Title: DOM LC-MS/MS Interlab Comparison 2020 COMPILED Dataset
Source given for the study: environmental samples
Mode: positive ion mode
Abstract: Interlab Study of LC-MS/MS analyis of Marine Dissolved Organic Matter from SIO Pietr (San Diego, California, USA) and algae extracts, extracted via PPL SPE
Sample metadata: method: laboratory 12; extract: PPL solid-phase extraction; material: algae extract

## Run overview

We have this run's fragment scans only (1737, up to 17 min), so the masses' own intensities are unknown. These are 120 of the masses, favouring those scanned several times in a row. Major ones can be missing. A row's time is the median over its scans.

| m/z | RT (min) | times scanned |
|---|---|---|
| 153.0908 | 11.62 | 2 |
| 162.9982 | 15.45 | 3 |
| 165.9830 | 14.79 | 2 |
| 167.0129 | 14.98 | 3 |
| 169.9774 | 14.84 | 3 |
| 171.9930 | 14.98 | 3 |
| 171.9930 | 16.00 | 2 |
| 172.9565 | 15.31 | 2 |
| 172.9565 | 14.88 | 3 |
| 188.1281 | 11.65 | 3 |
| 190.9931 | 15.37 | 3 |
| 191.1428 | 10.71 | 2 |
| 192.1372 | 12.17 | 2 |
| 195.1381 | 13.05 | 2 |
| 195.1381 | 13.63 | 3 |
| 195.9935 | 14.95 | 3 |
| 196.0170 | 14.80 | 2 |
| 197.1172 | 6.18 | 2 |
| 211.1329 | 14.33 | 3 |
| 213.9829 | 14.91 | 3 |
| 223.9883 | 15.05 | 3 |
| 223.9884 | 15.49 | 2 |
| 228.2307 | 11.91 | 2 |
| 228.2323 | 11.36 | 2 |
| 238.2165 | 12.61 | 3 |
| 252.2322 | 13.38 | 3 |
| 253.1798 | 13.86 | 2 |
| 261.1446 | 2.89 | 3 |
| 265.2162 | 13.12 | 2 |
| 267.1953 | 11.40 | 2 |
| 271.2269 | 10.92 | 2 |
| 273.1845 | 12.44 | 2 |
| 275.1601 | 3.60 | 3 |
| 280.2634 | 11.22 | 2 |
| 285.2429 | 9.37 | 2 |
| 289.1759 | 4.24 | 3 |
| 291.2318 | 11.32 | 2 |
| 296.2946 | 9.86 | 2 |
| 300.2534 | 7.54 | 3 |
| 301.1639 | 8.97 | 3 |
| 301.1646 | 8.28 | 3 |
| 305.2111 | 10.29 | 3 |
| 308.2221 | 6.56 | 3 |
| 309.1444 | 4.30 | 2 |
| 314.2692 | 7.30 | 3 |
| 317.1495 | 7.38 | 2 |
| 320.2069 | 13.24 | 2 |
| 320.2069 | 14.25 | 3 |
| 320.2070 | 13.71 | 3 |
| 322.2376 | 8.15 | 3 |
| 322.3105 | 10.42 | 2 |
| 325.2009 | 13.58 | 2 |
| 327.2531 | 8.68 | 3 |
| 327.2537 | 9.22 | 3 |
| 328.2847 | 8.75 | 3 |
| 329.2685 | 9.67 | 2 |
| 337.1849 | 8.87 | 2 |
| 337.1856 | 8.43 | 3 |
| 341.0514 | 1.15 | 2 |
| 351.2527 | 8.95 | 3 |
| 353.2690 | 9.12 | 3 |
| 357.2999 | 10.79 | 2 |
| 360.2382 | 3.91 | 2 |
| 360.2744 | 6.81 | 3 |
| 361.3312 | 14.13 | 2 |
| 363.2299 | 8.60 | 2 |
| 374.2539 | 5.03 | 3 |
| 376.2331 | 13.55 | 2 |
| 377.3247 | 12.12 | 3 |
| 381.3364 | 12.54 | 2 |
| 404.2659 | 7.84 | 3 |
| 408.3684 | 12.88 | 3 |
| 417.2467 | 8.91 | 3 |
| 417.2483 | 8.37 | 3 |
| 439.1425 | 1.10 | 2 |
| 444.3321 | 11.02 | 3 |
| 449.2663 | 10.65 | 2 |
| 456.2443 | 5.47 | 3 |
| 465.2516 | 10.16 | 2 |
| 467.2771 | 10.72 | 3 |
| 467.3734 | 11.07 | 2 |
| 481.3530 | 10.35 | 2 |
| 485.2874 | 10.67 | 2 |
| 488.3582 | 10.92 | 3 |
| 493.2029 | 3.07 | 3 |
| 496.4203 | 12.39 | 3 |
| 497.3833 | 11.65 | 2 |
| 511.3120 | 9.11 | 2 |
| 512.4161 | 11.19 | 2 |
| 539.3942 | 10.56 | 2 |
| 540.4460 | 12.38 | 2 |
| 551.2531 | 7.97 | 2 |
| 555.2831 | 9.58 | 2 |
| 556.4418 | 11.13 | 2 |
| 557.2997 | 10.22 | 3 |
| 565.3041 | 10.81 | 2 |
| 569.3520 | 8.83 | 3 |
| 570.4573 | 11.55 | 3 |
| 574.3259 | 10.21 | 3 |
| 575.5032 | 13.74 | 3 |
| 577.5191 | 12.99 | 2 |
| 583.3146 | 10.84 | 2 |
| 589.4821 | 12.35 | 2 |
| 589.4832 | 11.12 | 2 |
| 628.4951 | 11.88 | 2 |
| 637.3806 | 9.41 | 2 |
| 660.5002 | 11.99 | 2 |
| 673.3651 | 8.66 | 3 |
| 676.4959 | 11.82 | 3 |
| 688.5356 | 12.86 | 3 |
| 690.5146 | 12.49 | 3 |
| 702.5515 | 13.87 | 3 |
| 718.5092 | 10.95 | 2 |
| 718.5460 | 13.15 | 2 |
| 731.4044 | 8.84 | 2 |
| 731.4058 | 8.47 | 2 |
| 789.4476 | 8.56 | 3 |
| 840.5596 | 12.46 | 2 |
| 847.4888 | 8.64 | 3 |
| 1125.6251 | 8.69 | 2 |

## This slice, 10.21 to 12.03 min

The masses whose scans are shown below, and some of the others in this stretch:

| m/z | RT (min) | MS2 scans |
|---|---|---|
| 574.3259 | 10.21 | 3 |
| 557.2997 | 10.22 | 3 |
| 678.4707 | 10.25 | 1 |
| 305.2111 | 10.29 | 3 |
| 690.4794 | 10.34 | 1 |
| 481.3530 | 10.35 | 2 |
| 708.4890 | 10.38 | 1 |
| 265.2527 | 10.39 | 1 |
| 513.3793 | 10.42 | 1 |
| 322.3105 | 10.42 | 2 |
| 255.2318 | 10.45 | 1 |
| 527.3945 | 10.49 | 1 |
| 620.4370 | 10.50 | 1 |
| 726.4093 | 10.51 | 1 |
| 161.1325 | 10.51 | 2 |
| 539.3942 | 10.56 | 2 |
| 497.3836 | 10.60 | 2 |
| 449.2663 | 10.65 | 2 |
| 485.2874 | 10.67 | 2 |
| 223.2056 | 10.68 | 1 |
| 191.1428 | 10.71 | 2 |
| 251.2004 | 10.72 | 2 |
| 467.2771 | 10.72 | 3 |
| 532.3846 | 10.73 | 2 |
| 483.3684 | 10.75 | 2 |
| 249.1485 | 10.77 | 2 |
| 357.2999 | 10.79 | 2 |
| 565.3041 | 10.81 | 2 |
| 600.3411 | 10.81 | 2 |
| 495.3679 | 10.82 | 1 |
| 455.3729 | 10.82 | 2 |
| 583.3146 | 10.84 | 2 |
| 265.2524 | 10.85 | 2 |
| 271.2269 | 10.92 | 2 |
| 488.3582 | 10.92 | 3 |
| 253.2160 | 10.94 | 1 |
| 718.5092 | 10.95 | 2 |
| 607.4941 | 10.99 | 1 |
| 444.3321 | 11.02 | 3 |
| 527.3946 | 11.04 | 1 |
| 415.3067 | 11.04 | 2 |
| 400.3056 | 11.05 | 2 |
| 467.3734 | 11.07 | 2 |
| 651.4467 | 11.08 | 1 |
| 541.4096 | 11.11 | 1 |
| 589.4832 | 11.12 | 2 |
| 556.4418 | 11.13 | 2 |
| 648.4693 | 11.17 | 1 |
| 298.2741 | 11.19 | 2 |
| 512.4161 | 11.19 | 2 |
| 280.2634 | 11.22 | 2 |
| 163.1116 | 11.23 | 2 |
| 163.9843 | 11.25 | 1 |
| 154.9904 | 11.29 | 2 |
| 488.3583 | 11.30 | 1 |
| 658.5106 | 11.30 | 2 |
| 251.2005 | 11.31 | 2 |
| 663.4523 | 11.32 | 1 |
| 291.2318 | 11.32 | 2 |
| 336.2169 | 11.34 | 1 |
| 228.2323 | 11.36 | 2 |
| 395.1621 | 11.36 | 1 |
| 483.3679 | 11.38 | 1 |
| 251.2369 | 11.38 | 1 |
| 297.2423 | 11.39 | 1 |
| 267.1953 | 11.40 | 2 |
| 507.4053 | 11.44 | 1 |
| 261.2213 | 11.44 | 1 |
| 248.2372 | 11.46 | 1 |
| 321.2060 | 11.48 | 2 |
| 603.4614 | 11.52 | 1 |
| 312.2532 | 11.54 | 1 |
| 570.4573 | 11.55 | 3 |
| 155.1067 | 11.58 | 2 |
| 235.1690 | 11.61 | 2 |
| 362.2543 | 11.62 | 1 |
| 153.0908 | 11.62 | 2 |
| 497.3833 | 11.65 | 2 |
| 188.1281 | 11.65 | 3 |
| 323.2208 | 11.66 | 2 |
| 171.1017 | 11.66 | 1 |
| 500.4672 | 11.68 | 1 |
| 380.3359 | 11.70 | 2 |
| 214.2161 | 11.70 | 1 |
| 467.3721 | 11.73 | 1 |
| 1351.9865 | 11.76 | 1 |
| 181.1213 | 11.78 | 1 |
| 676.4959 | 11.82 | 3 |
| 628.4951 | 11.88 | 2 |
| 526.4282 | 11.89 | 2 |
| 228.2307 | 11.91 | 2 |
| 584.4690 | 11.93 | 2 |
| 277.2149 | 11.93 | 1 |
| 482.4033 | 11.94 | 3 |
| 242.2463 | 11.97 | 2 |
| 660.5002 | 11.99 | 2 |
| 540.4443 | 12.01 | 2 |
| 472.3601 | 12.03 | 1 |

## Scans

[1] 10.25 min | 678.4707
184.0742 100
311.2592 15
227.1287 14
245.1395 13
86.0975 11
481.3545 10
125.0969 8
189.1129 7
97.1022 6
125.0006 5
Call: Probably PC 27:1;O, C35H68NO9P, as [M+H]+. (p = 0.71).
Fragment ions:
- 86.0975: C5H12N+
- 97.1022: C7H13+
- 125.0006: C2H6O4P+
- 184.0742: C5H15NO4P+
- 189.1129: C9H17O4+
- 227.1287: C12H19O4+
- 245.1395: C12H21O5+
- 311.2592: C19H35O3+
- 481.3545: C28H49O6+

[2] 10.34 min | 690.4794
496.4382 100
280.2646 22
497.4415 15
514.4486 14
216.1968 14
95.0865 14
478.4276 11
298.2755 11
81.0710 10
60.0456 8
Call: Tentative composition C36H68NO11+. (p = 0.51).
Fragment ions:
- 81.0710: C6H9+
- 95.0865: C7H11+
- 216.1968: C12H26NO2+
- 280.2646: C18H34NO+
- 298.2755: C18H36NO2+
- 478.4276: C30H56NO3+
- 496.4382: C30H58NO4+
- 514.4486: C30H60NO5+

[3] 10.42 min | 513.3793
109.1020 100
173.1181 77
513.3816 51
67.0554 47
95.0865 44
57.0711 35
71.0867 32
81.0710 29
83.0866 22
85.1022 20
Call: Likely formula C29H52O7 ([M+H]+, ion C29H53O7+). This scan alone may not settle the call. (p = 0.78).
Fragment ions:
- 57.0711: C4H9+
- 67.0554: C5H7+
- 71.0867: C5H11+
- 81.0710: C6H9+
- 83.0866: C6H11+
- 85.1022: C6H13+
- 95.0865: C7H11+
- 109.1020: C8H13+
- 173.1181: C9H17O3+
- 513.3816: C29H53O7+ (precursor)

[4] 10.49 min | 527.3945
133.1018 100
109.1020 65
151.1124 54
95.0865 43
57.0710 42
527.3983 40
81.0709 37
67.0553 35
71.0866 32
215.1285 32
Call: Likely formula C30H54O7 ([M+H]+, ion C30H55O7+). (p = 0.75).
Fragment ions:
- 57.0710: C4H9+
- 67.0553: C5H7+
- 71.0866: C5H11+
- 81.0709: C6H9+
- 95.0865: C7H11+
- 109.1020: C8H13+
- 151.1124: C10H15O+
- 215.1285: C11H19O4+
- 527.3983: C30H55O7+ (precursor)

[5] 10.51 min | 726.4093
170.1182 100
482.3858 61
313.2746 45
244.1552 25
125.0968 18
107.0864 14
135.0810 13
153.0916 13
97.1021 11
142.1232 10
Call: Tentative composition C34H64NO13S+. This ion alone may not settle the call. (p = 0.76).
Fragment ions:
- 97.1021: C7H13+
- 107.0864: C8H11+
- 135.0810: C9H11O+
- 142.1232: C8H16NO+
- 153.0916: C9H13O2+
- 170.1182: C9H16NO2+
- 244.1552: C12H22NO4+
- 313.2746: C19H37O3+

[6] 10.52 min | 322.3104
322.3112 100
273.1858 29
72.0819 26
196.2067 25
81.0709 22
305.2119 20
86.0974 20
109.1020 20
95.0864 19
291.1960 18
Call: Tentative composition C21H40NO+. This scan alone may not settle the call. (p = 0.73).
Fragment ions:
- 72.0819: C4H10N+
- 81.0709: C6H9+
- 86.0974: C5H12N+
- 95.0864: C7H11+
- 109.1020: C8H13+
- 196.2067: C13H26N+
- 322.3112: C21H40NO+ (precursor)

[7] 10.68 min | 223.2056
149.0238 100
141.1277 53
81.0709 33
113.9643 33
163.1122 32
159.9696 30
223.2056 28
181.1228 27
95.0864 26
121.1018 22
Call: The ion is C15H27O+.

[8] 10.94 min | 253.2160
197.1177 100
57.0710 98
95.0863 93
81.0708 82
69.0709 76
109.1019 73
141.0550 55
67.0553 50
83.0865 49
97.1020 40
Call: The ion is C16H29O2+. (p = 1.00). Class: Fatty Acyls.
Fragment ions:
- 57.0710: C4H9+
- 67.0553: C5H7+
- 69.0709: C5H9+
- 81.0708: C6H9+
- 83.0865: C6H11+
- 95.0863: C7H11+
- 97.1020: C7H13+
- 109.1019: C8H13+

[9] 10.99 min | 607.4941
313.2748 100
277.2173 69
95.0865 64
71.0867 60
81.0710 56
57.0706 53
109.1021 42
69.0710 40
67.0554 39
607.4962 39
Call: Tentative composition C37H67O6+.
Fragment ions:
- 57.0706: C4H9+
- 67.0554: C5H7+
- 69.0710: C5H9+
- 71.0867: C5H11+
- 81.0710: C6H9+
- 95.0865: C7H11+
- 109.1021: C8H13+
- 277.2173: C18H29O2+
- 313.2748: C19H37O3+
- 607.4962: C37H67O6+ (precursor)

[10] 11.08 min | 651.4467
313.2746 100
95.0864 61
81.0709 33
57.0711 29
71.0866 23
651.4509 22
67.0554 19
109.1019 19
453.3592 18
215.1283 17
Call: Formula candidates: C37H63O9+ 0.69. If right, neutral C37H62O9, [M+H]+. Under C37H63O9+: assigned product ions: 453.3592 C27H49O5+, 313.2746 C19H37O3+, 215.1283 C11H19O4+, 109.1019 C8H13+, 95.0864 C7H11+, 81.0709 C6H9+, 71.0866 C5H11+, 67.0554 C5H7+, 57.0711 C4H9+. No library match.

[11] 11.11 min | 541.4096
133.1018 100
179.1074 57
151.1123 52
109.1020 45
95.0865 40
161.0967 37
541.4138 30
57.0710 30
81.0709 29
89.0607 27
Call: Formula candidates: C31H57O7+ 0.78. If right, neutral C31H56O7, [M+H]+. Under C31H57O7+: assigned ions: 179.1074 C11H15O2+, 161.0967 C11H13O+, 151.1123 C10H15O+, 109.1020 C8H13+, 95.0865 C7H11+, 81.0709 C6H9+, 57.0710 C4H9+. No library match.

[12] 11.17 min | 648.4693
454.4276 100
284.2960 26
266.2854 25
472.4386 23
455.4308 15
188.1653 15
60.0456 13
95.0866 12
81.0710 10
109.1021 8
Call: Formula candidates: C34H66NO10+ 0.74. If right, neutral C34H65NO10, [M+H]+. Under C34H66NO10+: fragment formulas: 472.4386 C28H58NO4+, 454.4276 C28H56NO3+, 284.2960 C18H38NO+, 266.2854 C18H36N+, 188.1653 C10H22NO2+, 109.1021 C8H13+, 95.0866 C7H11+, 81.0710 C6H9+, 60.0456 C2H6NO+. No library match.

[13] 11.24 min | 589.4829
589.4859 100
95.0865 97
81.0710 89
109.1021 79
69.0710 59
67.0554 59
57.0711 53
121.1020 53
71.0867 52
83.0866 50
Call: Tentative composition C37H65O5+. (p = 0.51).
Fragment ions:
- 57.0711: C4H9+
- 67.0554: C5H7+
- 69.0710: C5H9+
- 71.0867: C5H11+
- 81.0710: C6H9+
- 83.0866: C6H11+
- 95.0865: C7H11+
- 109.1021: C8H13+
- 589.4859: C37H65O5+ (precursor)

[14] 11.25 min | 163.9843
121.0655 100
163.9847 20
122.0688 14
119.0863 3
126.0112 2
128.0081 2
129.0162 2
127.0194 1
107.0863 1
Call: Tentative composition C6H6Cl2N+. The selected precursor is its M+2 isotope peak.

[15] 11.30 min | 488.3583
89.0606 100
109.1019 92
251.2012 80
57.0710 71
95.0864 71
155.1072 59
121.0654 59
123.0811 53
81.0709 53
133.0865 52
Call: Tentative composition C26H50NO7+. (p = 0.57).
Fragment ions:
- 57.0710: C4H9+
- 81.0709: C6H9+
- 95.0864: C7H11+
- 109.1019: C8H13+
- 121.0654: C8H9O+
- 155.1072: C9H15O2+

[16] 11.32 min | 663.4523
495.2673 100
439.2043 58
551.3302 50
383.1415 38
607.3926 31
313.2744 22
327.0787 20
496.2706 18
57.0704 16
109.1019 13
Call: [M+H]+ of C42H63O4P; probably Tris(2,4-di-tert-butylphenyl)phosphate, CC(C)(C)c1ccc(OP(=O)(Oc2ccc(C(C)(C)C)cc2C(C)(C)C)Oc2ccc(C(C)(C)C)cc2C(C)(C)C)c(C(C)(C)C)c1 or a near isomer.

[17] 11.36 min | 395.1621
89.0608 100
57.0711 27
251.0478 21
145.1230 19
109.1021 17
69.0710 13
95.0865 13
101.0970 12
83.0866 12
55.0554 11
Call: Fragments with one fitting formula: 145.1230 C8H17O2+, 109.1021 C8H13+, 101.0970 C6H13O+, 95.0865 C7H11+, 89.0608 C4H9O2+, 83.0866 C6H11+. Commonly read as 89.0608 (polyethylene glycol unit), though other structures fit. Formula candidates: C20H28O6P+ 0.11. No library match.

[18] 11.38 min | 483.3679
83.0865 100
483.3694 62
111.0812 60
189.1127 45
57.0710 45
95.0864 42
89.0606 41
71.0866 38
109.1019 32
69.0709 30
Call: Tentative composition C28H51O6+.
Fragment ions:
- 57.0710: C4H9+
- 69.0709: C5H9+
- 71.0866: C5H11+
- 83.0865: C6H11+
- 95.0864: C7H11+
- 109.1019: C8H13+
- 111.0812: C7H11O+
- 189.1127: C9H17O4+
- 483.3694: C28H51O6+ (precursor)

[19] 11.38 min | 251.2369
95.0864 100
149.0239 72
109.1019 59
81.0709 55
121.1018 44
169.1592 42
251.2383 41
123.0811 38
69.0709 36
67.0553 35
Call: Likely formula C17H30O ([M+H]+, ion C17H31O+). (p = 0.87).
Fragment ions:
- 67.0553: C5H7+
- 69.0709: C5H9+
- 81.0709: C6H9+
- 95.0864: C7H11+
- 109.1019: C8H13+
- 169.1592: C11H21O+
- 251.2383: C17H31O+ (precursor)

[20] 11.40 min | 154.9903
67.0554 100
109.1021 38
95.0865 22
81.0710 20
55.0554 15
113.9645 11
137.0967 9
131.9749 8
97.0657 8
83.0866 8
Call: Likely iron adduct ion: FeC4H7N2O+. This scan alone may not settle the call. (p = 0.93)

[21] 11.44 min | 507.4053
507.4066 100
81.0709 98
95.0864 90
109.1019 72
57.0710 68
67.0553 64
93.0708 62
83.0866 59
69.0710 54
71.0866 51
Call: Tentative composition C31H55O5+.
Fragment ions:
- 57.0710: C4H9+
- 67.0553: C5H7+
- 69.0710: C5H9+
- 71.0866: C5H11+
- 81.0709: C6H9+
- 83.0866: C6H11+
- 93.0708: C7H9+
- 95.0864: C7H11+
- 109.1019: C8H13+
- 507.4066: C31H55O5+ (precursor)

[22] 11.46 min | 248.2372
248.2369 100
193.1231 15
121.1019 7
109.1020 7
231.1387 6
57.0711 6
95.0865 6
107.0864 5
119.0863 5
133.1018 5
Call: Fragments with one fitting formula: 119.0863 C9H11+, 109.1020 C8H13+, 107.0864 C8H11+, 95.0865 C7H11+. Formula: undetermined. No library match.

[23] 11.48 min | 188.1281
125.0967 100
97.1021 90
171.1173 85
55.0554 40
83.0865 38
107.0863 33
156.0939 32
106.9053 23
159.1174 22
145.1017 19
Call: Likely formula C9H14O3 ([M+NH4]+, ion C9H18NO3+). (p = 0.86).
Fragment ions:
- 55.0554: C4H7+
- 83.0865: C6H11+
- 97.1021: C7H13+
- 107.0863: C8H11+

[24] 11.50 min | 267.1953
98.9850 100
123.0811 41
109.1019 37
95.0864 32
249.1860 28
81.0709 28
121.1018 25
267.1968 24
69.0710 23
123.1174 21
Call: The ion is C16H27O3+. (p = 1.00).
Fragment ions:
- 69.0710: C5H9+
- 81.0709: C6H9+
- 95.0864: C7H11+
- 109.1019: C8H13+
- 249.1860: C16H25O2+
- 267.1968: C16H27O3+ (precursor)

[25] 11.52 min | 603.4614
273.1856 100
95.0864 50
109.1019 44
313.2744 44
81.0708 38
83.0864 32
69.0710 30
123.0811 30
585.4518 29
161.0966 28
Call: The ion is C37H63O6+. (p = 0.98).
Fragment ions:
- 69.0710: C5H9+
- 81.0708: C6H9+
- 83.0864: C6H11+
- 95.0864: C7H11+
- 109.1019: C8H13+
- 161.0966: C11H13O+

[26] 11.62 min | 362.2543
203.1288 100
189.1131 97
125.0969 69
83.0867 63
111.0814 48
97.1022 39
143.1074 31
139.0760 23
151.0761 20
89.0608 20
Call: Likely formula C18H32O6 ([M+NH4]+, ion C18H36NO6+). (p = 0.73). Class: Fatty Acyls.
Fragment ions:
- 83.0867: C6H11+
- 89.0608: C4H9O2+
- 97.1022: C7H13+
- 111.0814: C7H11O+
- 139.0760: C8H11O2+
- 143.1074: C8H15O2+
- 151.0761: C9H11O2+
- 189.1131: C9H17O4+
- 203.1288: C10H19O4+

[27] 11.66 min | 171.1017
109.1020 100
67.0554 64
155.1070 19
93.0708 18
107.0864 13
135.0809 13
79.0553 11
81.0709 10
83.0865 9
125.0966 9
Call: Appears at about the same time as scan 23, and the two masses fit one molecule, C9H14O3, as [M+NH4]+ there and [M+H]+ here. The ion is then C9H15O3+.
Fragment ions:
- 67.0554: C5H7+
- 79.0553: C6H7+
- 81.0709: C6H9+
- 83.0865: C6H11+
- 93.0708: C7H9+
- 107.0864: C8H11+
- 109.1020: C8H13+
- 135.0809: C9H11O+

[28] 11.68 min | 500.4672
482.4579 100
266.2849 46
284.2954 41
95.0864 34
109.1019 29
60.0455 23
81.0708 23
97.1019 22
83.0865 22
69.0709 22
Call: The ion is C30H62NO4+. (p = 1.00). Class: Sphingolipids.
Fragment ions:
- 60.0455: C2H6NO+
- 69.0709: C5H9+
- 81.0708: C6H9+
- 83.0865: C6H11+
- 95.0864: C7H11+
- 97.1019: C7H13+
- 109.1019: C8H13+

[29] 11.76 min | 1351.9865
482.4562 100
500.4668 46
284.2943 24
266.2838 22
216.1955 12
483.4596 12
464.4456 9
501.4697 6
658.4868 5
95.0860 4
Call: Tentative composition C72H139N2O20+. This ion alone may not settle the call.

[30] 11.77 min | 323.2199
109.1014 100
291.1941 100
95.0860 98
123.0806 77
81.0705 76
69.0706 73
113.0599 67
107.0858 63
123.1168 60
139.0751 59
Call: Tentative composition C19H31O4+. (p = 0.74).
Fragment ions:
- 69.0706: C5H9+
- 81.0705: C6H9+
- 95.0860: C7H11+
- 107.0858: C8H11+
- 109.1014: C8H13+
- 113.0599: C6H9O2+

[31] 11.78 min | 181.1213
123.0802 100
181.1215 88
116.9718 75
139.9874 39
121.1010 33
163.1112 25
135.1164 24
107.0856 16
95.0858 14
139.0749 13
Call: Losses from the precursor: H2O to 163.1112, C3H6 to 139.0749. Fragments with one fitting formula: 107.0856 C8H11+, 95.0858 C7H11+. Formula: undetermined. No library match.

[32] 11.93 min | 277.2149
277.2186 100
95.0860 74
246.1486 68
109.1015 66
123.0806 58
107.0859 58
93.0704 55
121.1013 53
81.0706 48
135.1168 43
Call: Tentative composition C18H29O2+. (p = 0.80).
Fragment ions:
- 81.0706: C6H9+
- 93.0704: C7H9+
- 95.0860: C7H11+
- 107.0859: C8H11+
- 109.1015: C8H13+
- 277.2186: C18H29O2+ (precursor)

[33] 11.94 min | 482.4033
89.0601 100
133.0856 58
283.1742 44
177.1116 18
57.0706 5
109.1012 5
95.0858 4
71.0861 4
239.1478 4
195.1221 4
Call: The ion is C25H56NO7+. This scan alone may not settle the call.

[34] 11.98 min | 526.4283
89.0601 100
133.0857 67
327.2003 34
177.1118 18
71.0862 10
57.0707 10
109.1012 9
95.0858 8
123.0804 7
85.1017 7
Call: Likely formula C27H56O8 ([M+NH4]+, ion C27H60NO8+).

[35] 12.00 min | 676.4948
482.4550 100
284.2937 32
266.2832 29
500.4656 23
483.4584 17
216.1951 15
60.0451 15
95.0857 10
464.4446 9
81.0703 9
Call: Losses from the precursor: C6H8O6 to 500.4656. Fragments with one fitting formula: 95.0857 C7H11+, 81.0703 C6H9+, 60.0451 C2H6NO+. Formula: undetermined. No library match.

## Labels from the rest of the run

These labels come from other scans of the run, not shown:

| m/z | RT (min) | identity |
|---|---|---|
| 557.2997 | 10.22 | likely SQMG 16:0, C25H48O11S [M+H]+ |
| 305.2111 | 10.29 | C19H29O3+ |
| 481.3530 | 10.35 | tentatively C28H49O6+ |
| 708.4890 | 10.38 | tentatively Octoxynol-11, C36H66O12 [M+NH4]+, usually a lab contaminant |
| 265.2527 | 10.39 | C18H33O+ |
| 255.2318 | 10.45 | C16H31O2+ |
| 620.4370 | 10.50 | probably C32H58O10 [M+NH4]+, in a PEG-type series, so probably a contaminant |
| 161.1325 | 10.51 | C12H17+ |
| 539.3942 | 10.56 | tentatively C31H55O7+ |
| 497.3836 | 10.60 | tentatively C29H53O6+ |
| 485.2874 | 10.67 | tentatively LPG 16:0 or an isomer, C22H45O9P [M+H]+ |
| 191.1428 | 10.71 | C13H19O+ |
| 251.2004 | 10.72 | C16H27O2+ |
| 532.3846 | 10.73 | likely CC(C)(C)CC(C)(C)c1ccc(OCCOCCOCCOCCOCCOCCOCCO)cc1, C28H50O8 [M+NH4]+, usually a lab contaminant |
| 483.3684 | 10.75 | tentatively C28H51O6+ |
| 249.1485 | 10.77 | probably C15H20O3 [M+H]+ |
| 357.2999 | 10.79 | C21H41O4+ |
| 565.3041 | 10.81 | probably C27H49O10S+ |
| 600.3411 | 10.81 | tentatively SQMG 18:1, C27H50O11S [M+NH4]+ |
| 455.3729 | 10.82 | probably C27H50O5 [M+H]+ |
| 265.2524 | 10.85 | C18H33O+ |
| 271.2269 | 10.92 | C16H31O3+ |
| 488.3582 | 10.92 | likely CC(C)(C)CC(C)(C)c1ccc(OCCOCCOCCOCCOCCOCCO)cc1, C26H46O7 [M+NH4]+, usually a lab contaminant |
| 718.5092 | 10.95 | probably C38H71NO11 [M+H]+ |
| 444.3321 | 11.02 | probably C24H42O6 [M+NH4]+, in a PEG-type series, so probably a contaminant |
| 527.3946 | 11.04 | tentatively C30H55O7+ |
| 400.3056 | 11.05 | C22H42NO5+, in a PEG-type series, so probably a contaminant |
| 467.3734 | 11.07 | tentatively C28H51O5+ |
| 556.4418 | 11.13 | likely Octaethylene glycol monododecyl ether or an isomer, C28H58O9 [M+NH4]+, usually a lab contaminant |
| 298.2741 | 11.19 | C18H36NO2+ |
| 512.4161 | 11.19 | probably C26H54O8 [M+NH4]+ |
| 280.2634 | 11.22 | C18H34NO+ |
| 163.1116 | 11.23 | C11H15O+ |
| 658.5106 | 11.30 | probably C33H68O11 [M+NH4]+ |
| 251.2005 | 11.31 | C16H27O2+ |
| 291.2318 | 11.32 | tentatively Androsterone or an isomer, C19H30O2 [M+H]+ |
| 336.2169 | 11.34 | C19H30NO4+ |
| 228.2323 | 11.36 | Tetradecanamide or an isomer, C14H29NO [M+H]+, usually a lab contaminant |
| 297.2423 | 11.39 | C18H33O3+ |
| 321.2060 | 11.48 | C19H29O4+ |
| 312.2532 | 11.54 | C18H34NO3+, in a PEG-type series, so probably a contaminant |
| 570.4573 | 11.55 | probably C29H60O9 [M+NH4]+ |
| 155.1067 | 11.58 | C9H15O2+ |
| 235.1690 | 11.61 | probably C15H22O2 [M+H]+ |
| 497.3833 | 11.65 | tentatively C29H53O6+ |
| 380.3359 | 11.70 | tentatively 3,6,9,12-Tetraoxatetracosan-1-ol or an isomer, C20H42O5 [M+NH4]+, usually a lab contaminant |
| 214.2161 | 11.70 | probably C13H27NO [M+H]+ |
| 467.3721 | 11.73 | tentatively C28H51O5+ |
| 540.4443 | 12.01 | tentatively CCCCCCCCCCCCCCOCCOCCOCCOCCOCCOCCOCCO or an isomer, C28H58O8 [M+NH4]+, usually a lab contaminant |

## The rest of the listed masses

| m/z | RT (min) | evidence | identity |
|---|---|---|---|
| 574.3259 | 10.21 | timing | probably [M+NH4]+ of the molecule that gives 557.2997 (likely SQMG 16:0) |
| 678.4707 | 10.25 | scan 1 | likely PC 27:1;O, C35H68NO9P [M+H]+ |
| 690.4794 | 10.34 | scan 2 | tentatively C36H68NO11+ |
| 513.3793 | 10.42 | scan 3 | probably C29H52O7 [M+H]+ |
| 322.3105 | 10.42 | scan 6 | tentatively C21H40NO+ |
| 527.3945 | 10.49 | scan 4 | probably C30H54O7 [M+H]+ |
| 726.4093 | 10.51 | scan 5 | tentatively C34H64NO13S+ |
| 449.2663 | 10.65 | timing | probably [M+H-2H2O]+ of the molecule that gives 485.2874 (tentatively LPG 16:0 or an isomer) |
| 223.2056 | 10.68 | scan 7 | probably C15H27O+ |
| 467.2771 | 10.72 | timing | probably [M+H-H2O]+ of the molecule that gives 485.2874 (tentatively LPG 16:0 or an isomer) |
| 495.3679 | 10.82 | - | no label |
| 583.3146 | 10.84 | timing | probably [M+H]+ of the molecule that gives 600.3411 (tentatively SQMG 18:1) |
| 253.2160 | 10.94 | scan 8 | C16H29O2+ |
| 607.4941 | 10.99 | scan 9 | tentatively C37H67O6+ |
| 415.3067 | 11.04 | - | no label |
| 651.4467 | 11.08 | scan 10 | no label |
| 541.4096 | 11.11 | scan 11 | no label |
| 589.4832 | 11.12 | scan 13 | tentatively C37H65O5+ |
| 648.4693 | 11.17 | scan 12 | no label |
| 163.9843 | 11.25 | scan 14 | perhaps an isotope peak of C6H6Cl2N+ |
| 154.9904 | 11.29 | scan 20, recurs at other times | probably an iron adduct ion (perhaps background, or a peak's tail) |
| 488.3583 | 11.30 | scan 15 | tentatively C26H50NO7+, in a PEG-type series, so probably a contaminant |
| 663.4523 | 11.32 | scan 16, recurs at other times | likely Tris(2,4-di-tert-butylphenyl)phosphate or an isomer, C42H63O4P [M+H]+, usually a lab contaminant (perhaps background, or a peak's tail) |
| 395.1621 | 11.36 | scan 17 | no label |
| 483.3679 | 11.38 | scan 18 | tentatively C28H51O6+ |
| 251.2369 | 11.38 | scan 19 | probably C17H30O [M+H]+ |
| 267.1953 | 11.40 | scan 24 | C16H27O3+ |
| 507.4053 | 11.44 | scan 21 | tentatively C31H55O5+ |
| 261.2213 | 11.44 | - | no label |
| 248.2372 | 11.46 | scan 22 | no label |
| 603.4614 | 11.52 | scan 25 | C37H63O6+ |
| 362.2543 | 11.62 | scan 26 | probably C18H32O6 [M+NH4]+ |
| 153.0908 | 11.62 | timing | probably [M+H-H2O]+ of the molecule that gives 171.1017 (C9H14O3) |
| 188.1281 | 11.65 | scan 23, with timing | probably [M+NH4]+ of the molecule that gives 171.1017 (C9H14O3) |
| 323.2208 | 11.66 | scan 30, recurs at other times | tentatively C19H31O4+ (perhaps background, or a peak's tail) |
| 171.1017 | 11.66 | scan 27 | probably C9H14O3 [M+H]+ |
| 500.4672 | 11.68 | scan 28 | C30H62NO4+ |
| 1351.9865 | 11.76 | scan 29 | tentatively C72H139N2O20+ |
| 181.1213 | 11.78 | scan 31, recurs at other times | no label (perhaps background, or a peak's tail) |
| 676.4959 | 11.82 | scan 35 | no label |
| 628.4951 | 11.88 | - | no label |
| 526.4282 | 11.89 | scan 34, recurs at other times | probably C27H56O8 [M+NH4]+ (perhaps background, or a peak's tail) |
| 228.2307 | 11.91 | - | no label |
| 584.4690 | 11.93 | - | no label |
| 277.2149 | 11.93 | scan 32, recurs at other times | tentatively C18H29O2+ (perhaps background, or a peak's tail) |
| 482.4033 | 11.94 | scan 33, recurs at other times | probably C25H56NO7+ (perhaps background, or a peak's tail) |
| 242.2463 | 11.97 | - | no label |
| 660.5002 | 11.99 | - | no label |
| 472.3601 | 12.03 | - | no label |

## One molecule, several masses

- At 10.22 min, 2 masses probably come from one molecule, likely SQMG 16:0 (C25H48O11S): 557.2997 [M+H]+ and 574.3259 [M+NH4]+.
- At 10.67 min, 3 masses probably come from one molecule, tentatively LPG 16:0 or an isomer (C22H45O9P): 485.2874 [M+H]+, 467.2771 [M+H-H2O]+ and 449.2663 [M+H-2H2O]+.
- At 10.81 min, 2 masses probably come from one molecule, tentatively SQMG 18:1 (C27H50O11S): 600.3411 [M+NH4]+ and 583.3146 [M+H]+.
- At 11.66 min, 3 masses probably come from one molecule, C9H14O3: 171.1017 [M+H]+, 188.1281 [M+NH4]+ and 153.0908 [M+H-H2O]+.